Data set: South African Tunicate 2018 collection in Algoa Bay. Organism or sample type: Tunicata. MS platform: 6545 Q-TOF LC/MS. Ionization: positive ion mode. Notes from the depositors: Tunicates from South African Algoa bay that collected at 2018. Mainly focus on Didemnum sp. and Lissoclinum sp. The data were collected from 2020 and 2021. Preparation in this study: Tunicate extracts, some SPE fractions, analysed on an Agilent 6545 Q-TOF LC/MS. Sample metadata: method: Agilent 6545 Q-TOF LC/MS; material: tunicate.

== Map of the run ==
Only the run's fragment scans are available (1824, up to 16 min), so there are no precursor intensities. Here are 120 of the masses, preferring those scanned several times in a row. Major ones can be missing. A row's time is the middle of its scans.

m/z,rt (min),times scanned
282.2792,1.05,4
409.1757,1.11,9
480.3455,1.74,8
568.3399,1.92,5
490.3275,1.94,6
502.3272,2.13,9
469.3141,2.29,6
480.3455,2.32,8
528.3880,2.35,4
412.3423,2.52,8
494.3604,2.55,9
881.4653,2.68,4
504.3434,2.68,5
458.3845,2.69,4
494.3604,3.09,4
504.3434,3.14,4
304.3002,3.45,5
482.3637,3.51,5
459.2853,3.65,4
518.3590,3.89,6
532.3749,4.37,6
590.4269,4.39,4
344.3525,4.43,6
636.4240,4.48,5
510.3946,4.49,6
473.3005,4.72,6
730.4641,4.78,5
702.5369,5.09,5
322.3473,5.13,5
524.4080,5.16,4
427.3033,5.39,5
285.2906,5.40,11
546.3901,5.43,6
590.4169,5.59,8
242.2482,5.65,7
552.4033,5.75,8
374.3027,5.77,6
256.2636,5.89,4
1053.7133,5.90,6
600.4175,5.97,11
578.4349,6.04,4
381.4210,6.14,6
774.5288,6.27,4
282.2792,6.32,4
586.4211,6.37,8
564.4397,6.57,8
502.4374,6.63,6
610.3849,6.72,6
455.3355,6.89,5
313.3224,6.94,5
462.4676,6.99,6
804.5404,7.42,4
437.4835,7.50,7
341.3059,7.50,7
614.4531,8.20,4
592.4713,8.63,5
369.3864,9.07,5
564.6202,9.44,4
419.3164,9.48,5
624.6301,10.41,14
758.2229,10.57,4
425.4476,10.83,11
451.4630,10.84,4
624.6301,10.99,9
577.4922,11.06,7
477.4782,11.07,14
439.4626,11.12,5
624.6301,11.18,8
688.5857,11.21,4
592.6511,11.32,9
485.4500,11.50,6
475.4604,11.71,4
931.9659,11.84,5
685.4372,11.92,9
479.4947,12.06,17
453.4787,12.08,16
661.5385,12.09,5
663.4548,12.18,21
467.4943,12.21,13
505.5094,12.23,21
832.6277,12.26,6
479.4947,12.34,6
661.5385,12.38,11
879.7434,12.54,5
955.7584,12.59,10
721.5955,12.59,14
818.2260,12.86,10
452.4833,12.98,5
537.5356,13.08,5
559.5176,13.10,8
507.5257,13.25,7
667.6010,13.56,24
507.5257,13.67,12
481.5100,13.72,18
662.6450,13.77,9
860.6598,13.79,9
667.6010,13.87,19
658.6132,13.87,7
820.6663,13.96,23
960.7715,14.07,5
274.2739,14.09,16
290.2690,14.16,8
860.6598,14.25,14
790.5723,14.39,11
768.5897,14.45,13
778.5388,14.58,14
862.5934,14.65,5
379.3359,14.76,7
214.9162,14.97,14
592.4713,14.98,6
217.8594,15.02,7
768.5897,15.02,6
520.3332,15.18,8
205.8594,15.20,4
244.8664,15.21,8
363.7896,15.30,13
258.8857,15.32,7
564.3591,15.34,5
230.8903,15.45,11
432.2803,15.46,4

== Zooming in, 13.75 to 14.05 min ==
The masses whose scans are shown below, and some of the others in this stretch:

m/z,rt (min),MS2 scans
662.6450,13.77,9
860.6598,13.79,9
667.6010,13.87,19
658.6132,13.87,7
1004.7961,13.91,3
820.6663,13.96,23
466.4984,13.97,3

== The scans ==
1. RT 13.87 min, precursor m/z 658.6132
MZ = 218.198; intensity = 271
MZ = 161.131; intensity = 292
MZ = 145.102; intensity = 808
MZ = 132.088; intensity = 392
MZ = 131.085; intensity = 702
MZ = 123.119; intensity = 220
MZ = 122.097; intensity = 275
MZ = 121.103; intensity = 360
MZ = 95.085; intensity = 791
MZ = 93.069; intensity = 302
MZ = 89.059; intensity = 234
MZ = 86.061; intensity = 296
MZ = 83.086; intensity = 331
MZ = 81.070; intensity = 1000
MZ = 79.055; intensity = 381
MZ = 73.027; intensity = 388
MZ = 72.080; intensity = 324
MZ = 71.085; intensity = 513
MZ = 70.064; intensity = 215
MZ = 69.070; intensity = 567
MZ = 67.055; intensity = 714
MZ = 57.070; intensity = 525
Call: Ranked ion formulas (unconfirmed): C43H80NO3+ 0.70. Assuming C43H80NO3+: assigned product ions: 145.102 C11H13+, 131.085 C10H11+, 122.097 C8H12N+, 95.085 C7H11+, 86.061 C4H8NO+, 83.086 C6H11+, 81.070 C6H9+, 79.055 C6H7+, 72.080 C4H10N+, 71.085 C5H11+, 69.070 C5H9+, 67.055 C5H7+, 57.070 C4H9+. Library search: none.

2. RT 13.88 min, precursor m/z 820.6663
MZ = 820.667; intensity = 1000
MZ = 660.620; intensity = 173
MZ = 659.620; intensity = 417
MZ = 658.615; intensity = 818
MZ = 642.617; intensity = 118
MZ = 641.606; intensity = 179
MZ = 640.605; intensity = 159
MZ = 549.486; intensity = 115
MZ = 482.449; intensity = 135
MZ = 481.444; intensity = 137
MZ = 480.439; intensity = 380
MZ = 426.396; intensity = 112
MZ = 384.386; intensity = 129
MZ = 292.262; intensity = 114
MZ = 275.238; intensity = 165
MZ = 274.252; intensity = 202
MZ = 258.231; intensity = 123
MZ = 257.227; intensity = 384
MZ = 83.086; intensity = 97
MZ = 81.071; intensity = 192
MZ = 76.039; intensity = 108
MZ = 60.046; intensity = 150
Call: Likely the lipid HexCer 43:3;O3 (C49H91NO9, [M+H-H2O]+). Confidence 0.82.
Fragment ions: 76.039 C2H6NO2+; 83.086 C6H11+; 257.227 C19H29+; 274.252 C19H32N+; 292.262 C19H34NO+; 480.439 C30H58NO3+; 482.449 C34H58O+•; 549.486 C35H65O4+; 640.605 C43H78NO2+; 641.606 C40H81O5+; 642.617 C43H80NO2+; 658.615 C43H80NO3+; 820.667 precursor

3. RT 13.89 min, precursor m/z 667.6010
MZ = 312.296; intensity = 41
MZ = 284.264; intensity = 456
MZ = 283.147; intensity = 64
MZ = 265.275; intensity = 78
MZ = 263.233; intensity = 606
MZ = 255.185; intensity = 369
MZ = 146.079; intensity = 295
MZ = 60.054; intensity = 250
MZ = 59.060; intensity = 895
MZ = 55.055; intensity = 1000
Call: Low-mass fragments fit 59.060 C2H7N2+, 55.055 C4H7+. Ranked ion formulas (unconfirmed): C40H79N2O5+ 0.24. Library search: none.

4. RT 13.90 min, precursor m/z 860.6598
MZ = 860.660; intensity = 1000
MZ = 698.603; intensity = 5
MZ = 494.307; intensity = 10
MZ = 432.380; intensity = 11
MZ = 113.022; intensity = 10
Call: Ion formula probably C49H91NNaO9+. Confidence 0.56.
Fragment ions: 113.022 C3H6NaO3+; 432.380 C26H51NNaO2+; 494.307 C25H45NNaO7+; 698.603 C43H81NNaO4+; 860.660 precursor

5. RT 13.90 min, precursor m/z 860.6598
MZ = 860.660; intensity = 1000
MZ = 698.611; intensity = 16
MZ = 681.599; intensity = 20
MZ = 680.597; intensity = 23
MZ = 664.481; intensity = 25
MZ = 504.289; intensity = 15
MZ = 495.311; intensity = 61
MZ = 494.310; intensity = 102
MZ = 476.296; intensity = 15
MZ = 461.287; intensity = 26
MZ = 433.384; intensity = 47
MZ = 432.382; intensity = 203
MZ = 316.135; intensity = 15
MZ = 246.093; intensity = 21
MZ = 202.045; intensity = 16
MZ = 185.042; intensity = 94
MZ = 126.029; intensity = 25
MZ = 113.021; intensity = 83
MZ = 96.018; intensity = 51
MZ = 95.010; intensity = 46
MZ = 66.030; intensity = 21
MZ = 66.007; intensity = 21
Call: Neutral losses: C6H12O6 to 680.597. No formula scored well. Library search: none.

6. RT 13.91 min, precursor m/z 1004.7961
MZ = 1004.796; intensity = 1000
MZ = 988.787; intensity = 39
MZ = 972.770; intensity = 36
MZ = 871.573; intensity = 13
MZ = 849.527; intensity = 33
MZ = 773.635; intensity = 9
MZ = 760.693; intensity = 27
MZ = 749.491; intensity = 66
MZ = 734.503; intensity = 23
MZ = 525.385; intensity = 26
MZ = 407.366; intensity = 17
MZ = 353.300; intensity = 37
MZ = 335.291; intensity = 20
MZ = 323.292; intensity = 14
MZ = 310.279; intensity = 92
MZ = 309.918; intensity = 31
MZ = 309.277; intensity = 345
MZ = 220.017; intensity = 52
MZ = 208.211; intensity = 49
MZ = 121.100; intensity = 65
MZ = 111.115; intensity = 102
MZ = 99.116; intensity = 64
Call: Ion formula probably C56H110NO13+. This scan alone may not settle the call.

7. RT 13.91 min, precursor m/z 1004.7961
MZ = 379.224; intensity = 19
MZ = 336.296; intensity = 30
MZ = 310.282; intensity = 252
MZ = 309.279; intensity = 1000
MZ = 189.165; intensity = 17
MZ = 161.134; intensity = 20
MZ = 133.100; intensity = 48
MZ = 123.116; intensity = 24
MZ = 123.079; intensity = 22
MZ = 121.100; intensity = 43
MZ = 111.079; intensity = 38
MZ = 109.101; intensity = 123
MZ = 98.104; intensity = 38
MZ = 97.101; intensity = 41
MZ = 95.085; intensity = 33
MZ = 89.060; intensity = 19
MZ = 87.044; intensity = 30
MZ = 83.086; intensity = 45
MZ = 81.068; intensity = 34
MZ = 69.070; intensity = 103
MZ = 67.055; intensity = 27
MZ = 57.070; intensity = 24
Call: Likely formula C56H106O13 ([M+NH4]+, ion C56H110NO13+). Confidence 0.73.
Fragment ions: 69.070 C5H9+; 83.086 C6H11+; 97.101 C7H13+; 109.101 C8H13+; 133.100 C10H13+; 309.279 C20H37O2+
Candidates for C56H106O13 [M+NH4]+, with the chance of each: CCCCCCCCC=CCCCCCCCC(=O)OCCOCCOCCOCCOCCOCCOCCOCCOCCOCCOC(=O)CCCCCCCC=CCCCCCCCC (in silico) 0.14; none of these 0.86

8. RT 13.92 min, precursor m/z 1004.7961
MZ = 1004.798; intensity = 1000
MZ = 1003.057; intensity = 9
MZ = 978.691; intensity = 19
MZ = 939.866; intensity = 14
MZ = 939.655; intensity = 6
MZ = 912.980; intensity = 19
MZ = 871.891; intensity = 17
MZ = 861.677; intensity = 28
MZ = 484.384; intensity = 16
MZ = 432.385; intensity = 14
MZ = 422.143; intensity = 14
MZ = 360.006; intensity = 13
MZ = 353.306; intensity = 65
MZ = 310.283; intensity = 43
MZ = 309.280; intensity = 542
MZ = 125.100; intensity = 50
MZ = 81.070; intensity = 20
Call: Likely formula C56H106O13 ([M+NH4]+, ion C56H110NO13+).

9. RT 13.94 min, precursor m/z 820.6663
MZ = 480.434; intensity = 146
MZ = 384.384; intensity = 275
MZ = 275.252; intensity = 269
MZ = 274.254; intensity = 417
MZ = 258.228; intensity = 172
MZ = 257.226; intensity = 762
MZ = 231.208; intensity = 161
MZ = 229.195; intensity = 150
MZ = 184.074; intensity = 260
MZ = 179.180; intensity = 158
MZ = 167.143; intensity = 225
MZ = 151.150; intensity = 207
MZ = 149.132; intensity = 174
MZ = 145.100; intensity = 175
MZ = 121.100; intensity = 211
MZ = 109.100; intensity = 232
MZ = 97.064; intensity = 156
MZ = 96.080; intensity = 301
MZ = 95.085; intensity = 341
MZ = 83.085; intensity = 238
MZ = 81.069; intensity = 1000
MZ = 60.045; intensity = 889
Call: Likely the lipid HexCer 43:3;O3 (C49H91NO9, [M+H-H2O]+). This scan alone may not settle the call. Confidence 0.80.
Fragment ions: 60.045 C2H6NO+; 81.069 C6H9+; 83.085 C6H11+; 95.085 C7H11+; 96.080 C6H10N+; 145.100 C11H13+; 149.132 C11H17+; 167.143 C11H19O+; 179.180 C13H23+; 229.195 C17H25+; 257.226 C19H29+; 274.254 C19H32N+; 384.384 C24H50NO2+; 480.434 C34H56O+•

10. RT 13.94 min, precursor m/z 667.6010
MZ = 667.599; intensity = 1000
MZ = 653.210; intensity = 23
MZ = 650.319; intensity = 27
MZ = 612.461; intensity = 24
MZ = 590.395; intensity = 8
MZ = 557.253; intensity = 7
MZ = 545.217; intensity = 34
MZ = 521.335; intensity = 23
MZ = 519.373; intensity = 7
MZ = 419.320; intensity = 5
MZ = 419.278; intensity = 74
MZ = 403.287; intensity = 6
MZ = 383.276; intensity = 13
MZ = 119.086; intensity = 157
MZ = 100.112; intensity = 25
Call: Low-mass fragments fit 119.086 C9H11+, 100.112 C6H14N+. No formula scored well. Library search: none.

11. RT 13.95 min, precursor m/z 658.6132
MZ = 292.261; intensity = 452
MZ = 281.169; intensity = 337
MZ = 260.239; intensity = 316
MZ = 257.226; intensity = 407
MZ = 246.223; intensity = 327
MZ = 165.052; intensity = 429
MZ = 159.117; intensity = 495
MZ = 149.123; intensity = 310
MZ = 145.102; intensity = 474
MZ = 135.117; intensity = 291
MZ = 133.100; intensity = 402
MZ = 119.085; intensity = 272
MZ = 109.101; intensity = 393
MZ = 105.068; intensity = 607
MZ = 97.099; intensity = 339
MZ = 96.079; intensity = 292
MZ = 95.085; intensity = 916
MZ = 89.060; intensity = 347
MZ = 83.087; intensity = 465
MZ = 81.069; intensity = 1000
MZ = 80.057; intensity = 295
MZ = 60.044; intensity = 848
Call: Low-mass fragments fit 159.117 C12H15+, 135.117 C10H15+, 119.085 C9H11+, 109.101 C8H13+, 89.060 C4H9O2+, 81.069 C6H9+, 60.044 C2H6NO+. Often a marker: 89.060 (polyethylene glycol unit); isomers are possible. No formula scored well. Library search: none.

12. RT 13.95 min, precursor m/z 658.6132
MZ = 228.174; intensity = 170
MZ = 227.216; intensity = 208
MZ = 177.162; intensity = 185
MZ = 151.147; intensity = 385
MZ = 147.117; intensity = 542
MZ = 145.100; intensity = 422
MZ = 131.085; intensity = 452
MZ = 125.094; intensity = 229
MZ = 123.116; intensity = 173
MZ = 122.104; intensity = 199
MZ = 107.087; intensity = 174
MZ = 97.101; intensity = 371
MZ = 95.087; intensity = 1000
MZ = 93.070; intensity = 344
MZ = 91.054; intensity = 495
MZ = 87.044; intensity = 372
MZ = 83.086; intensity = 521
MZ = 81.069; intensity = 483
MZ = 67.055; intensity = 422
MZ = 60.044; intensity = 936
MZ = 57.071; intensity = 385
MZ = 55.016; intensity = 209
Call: Low-mass fragments fit 147.117 C11H15+, 97.101 C7H13+, 93.070 C7H9+, 91.054 C7H7+, 87.044 C4H7O2+, 60.044 C2H6NO+. Often a marker: 91.054 (benzyl or tropylium); isomers are possible. No formula scored well. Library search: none.

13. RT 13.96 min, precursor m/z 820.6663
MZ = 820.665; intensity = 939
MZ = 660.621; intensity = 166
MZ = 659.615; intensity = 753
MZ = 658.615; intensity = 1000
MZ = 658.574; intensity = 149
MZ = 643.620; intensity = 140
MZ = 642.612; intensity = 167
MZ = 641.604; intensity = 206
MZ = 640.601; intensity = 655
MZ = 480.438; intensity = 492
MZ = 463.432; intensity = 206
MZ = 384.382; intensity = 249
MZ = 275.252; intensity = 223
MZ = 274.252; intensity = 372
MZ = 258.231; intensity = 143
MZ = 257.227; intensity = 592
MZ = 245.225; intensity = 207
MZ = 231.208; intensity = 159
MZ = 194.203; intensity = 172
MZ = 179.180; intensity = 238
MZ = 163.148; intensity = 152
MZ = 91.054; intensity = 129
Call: Likely the lipid HexCer 43:3;O3 (C49H91NO9, [M+H-H2O]+). Confidence 0.81.
Fragment ions: 91.054 C7H7+; 163.148 C12H19+; 179.180 C13H23+; 257.227 C19H29+; 384.382 C24H50NO2+; 640.601 C43H78NO2+; 642.612 C47H78+•; 643.620 C47H79+; 658.615 C43H80NO3+; 659.615 C40H83O6+; 820.665 precursor

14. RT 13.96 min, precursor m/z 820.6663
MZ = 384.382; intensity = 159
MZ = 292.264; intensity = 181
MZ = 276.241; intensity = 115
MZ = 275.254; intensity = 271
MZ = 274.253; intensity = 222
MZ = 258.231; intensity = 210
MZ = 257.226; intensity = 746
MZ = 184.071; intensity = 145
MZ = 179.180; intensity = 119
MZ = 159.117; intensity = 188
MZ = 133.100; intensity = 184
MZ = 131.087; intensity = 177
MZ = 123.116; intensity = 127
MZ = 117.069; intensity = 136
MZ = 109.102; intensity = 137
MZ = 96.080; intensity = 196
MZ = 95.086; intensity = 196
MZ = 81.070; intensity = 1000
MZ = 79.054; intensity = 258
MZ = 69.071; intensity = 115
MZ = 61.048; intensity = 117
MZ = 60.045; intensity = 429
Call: Likely the lipid HexCer 43:3;O3 (C49H91NO9, [M+H-H2O]+). This scan alone may not settle the call. Confidence 0.80.
Fragment ions: 60.045 C2H6NO+; 69.071 C5H9+; 79.054 C6H7+; 81.070 C6H9+; 95.086 C7H11+; 96.080 C6H10N+; 109.102 C8H13+; 117.069 C9H9+; 159.117 C12H15+; 179.180 C13H23+; 257.226 C19H29+; 274.253 C19H32N+; 292.264 C19H34NO+; 384.382 C24H50NO2+

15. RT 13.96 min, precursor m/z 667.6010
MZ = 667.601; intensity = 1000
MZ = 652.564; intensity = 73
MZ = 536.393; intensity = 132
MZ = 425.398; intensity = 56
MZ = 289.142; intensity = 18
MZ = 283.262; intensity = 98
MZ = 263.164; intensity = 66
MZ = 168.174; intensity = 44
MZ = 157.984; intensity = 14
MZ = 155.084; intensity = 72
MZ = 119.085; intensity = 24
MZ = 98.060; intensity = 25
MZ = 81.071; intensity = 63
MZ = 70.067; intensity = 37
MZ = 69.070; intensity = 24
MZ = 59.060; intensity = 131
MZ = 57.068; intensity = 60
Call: Low-mass fragments fit 168.174 C11H22N+, 119.085 C9H11+, 98.060 C5H8NO+, 69.070 C5H9+, 59.060 C2H7N2+. No formula scored well. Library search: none.

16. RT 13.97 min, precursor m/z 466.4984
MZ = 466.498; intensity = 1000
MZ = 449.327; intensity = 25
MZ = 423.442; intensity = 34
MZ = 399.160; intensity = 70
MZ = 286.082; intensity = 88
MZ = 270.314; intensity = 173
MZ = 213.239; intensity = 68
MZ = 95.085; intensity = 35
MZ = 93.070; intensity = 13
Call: Ion formula probably C31H64NO+. This scan alone may not settle the call.

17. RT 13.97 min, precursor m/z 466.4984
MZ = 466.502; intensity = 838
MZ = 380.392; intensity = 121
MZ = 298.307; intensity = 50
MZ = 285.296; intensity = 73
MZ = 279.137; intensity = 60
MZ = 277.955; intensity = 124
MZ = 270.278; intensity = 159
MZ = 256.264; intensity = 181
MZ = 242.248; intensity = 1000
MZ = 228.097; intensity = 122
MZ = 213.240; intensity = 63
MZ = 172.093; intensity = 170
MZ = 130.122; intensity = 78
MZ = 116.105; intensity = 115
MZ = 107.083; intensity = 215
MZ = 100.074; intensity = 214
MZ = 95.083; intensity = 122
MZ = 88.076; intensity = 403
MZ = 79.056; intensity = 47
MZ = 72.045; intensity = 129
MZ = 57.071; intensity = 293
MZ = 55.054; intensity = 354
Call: Ranked ion formulas (unconfirmed): C31H64NO+ 0.59. If right, neutral C31H63NO, [M+H]+. Assuming C31H64NO+: assigned ions: 270.278 C17H36NO+, 256.264 C16H34NO+, 242.248 C15H32NO+, 88.076 C4H10NO+, 72.045 C3H6NO+, 55.054 C4H7+. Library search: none.

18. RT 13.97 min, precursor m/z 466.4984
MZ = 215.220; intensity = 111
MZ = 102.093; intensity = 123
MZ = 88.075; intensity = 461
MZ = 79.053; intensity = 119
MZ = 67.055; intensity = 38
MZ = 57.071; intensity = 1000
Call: Ion formula C31H64NO+; adduct and structure open. This scan alone may not settle the call.

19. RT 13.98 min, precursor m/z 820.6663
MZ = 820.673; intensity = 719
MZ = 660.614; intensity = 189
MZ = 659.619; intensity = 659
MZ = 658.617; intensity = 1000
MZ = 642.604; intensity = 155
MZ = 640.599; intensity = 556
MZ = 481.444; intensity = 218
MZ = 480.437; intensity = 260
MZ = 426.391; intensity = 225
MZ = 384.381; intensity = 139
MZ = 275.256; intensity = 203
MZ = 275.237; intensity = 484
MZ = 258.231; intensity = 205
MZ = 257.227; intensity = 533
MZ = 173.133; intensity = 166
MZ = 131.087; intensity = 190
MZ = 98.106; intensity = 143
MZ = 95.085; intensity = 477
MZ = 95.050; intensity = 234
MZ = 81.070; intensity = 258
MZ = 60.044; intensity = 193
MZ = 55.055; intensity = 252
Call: Neutral losses: C6H12O6 to 640.599. Low-mass fragments fit 173.133 C13H17+, 95.085 C7H11+, 81.070 C6H9+, 60.044 C2H6NO+. No formula scored well. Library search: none.

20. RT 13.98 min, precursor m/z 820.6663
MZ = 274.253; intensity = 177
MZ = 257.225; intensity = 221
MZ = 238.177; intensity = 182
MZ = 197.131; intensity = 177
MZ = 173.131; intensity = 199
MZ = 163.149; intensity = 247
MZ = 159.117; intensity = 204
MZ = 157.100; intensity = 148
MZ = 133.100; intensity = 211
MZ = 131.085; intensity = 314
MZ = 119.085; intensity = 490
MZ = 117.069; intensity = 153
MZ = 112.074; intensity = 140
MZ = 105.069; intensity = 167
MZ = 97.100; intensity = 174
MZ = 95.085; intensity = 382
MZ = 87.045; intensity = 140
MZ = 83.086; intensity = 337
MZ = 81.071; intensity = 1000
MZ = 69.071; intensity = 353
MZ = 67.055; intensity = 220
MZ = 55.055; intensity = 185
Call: Likely the lipid HexCer 43:3;O3 (C49H91NO9, [M+H-H2O]+). This scan alone may not settle the call. Confidence 0.80.
Fragment ions: 67.055 C5H7+; 69.071 C5H9+; 81.071 C6H9+; 83.086 C6H11+; 87.045 C4H7O2+; 95.085 C7H11+; 97.100 C7H13+; 105.069 C8H9+; 117.069 C9H9+; 119.085 C9H11+; 131.085 C10H11+; 133.100 C10H13+; 159.117 C12H15+; 163.149 C12H19+; 173.131 C13H17+; 257.225 C19H29+; 274.253 C19H32N+

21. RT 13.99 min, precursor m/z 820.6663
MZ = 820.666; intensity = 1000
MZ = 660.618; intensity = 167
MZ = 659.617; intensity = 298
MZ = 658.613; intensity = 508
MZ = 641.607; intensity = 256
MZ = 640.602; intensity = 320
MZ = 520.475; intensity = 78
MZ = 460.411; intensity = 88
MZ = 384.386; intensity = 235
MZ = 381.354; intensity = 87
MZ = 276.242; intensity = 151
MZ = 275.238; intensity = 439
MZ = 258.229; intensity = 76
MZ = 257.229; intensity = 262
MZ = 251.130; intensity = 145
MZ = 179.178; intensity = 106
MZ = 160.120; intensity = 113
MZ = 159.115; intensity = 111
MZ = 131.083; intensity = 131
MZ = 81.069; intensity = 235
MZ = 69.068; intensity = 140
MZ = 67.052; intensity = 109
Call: Likely the lipid HexCer 43:3;O3 (C49H91NO9, [M+H-H2O]+). Confidence 0.80.
Fragment ions: 81.069 C6H9+; 251.130 C17H17NO+•; 275.238 C19H31O+; 640.602 C43H78NO2+; 641.607 C40H81O5+; 658.613 C43H80NO3+; 659.617 C40H83O6+; 820.666 precursor

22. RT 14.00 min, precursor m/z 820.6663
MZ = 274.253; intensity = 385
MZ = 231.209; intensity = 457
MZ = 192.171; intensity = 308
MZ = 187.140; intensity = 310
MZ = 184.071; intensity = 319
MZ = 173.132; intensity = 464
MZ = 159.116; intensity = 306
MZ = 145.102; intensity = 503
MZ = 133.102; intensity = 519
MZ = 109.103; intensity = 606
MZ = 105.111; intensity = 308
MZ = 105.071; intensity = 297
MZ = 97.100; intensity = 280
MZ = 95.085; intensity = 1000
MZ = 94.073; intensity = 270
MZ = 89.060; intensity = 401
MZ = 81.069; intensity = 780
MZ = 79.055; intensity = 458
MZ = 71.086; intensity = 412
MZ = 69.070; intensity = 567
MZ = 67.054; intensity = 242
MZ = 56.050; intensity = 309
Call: Low-mass fragments fit 173.132 C13H17+, 97.100 C7H13+, 95.085 C7H11+, 89.060 C4H9O2+, 79.055 C6H7+, 69.070 C5H9+, 67.054 C5H7+, 56.050 C3H6N+. Often a marker: 89.060 (polyethylene glycol unit); isomers are possible. No formula scored well. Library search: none.

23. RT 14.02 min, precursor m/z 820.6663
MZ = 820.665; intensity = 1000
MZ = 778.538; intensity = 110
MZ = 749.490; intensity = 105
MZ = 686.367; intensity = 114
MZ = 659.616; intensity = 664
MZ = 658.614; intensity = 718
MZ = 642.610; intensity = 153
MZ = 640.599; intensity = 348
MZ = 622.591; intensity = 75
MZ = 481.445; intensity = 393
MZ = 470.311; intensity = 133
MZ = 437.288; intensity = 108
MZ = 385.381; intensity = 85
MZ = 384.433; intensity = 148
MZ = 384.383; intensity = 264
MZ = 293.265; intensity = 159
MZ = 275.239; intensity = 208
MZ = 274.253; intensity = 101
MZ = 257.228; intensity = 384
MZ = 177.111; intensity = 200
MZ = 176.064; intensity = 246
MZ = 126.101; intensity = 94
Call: Likely the lipid HexCer 43:3;O3 (C49H91NO9, [M+H-H2O]+). This scan alone may not settle the call. Confidence 0.80.
Fragment ions: 274.253 C19H32N+; 384.383 C24H50NO2+; 437.288 C25H41O6+; 470.311 C25H44NO7+; 622.591 C43H76NO+; 642.610 C47H78+•; 658.614 C43H80NO3+; 659.616 C40H83O6+; 820.665 precursor

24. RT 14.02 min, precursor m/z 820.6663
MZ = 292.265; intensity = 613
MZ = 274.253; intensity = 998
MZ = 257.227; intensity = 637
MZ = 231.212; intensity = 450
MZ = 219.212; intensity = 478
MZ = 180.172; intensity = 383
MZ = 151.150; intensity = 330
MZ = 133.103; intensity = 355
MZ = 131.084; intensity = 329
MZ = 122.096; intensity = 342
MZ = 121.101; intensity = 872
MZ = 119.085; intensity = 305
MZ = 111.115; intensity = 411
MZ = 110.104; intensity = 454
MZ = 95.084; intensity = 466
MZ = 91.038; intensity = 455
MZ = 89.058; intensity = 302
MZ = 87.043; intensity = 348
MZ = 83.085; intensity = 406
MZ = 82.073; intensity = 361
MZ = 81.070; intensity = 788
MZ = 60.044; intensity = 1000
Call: Ion formula probably C49H90NO8+.

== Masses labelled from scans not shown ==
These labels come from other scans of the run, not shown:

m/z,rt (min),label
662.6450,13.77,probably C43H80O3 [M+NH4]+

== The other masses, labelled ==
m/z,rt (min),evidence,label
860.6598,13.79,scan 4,tentatively C49H91NNaO9+
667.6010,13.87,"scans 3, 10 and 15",unknown
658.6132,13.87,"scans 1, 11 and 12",unknown
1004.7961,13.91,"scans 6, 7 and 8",probably C56H106O13 [M+NH4]+
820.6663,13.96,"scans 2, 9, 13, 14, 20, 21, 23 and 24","likely HexCer 43:3;O3, C49H91NO9 [M+H-H2O]+"
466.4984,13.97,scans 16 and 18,tentatively C31H64NO+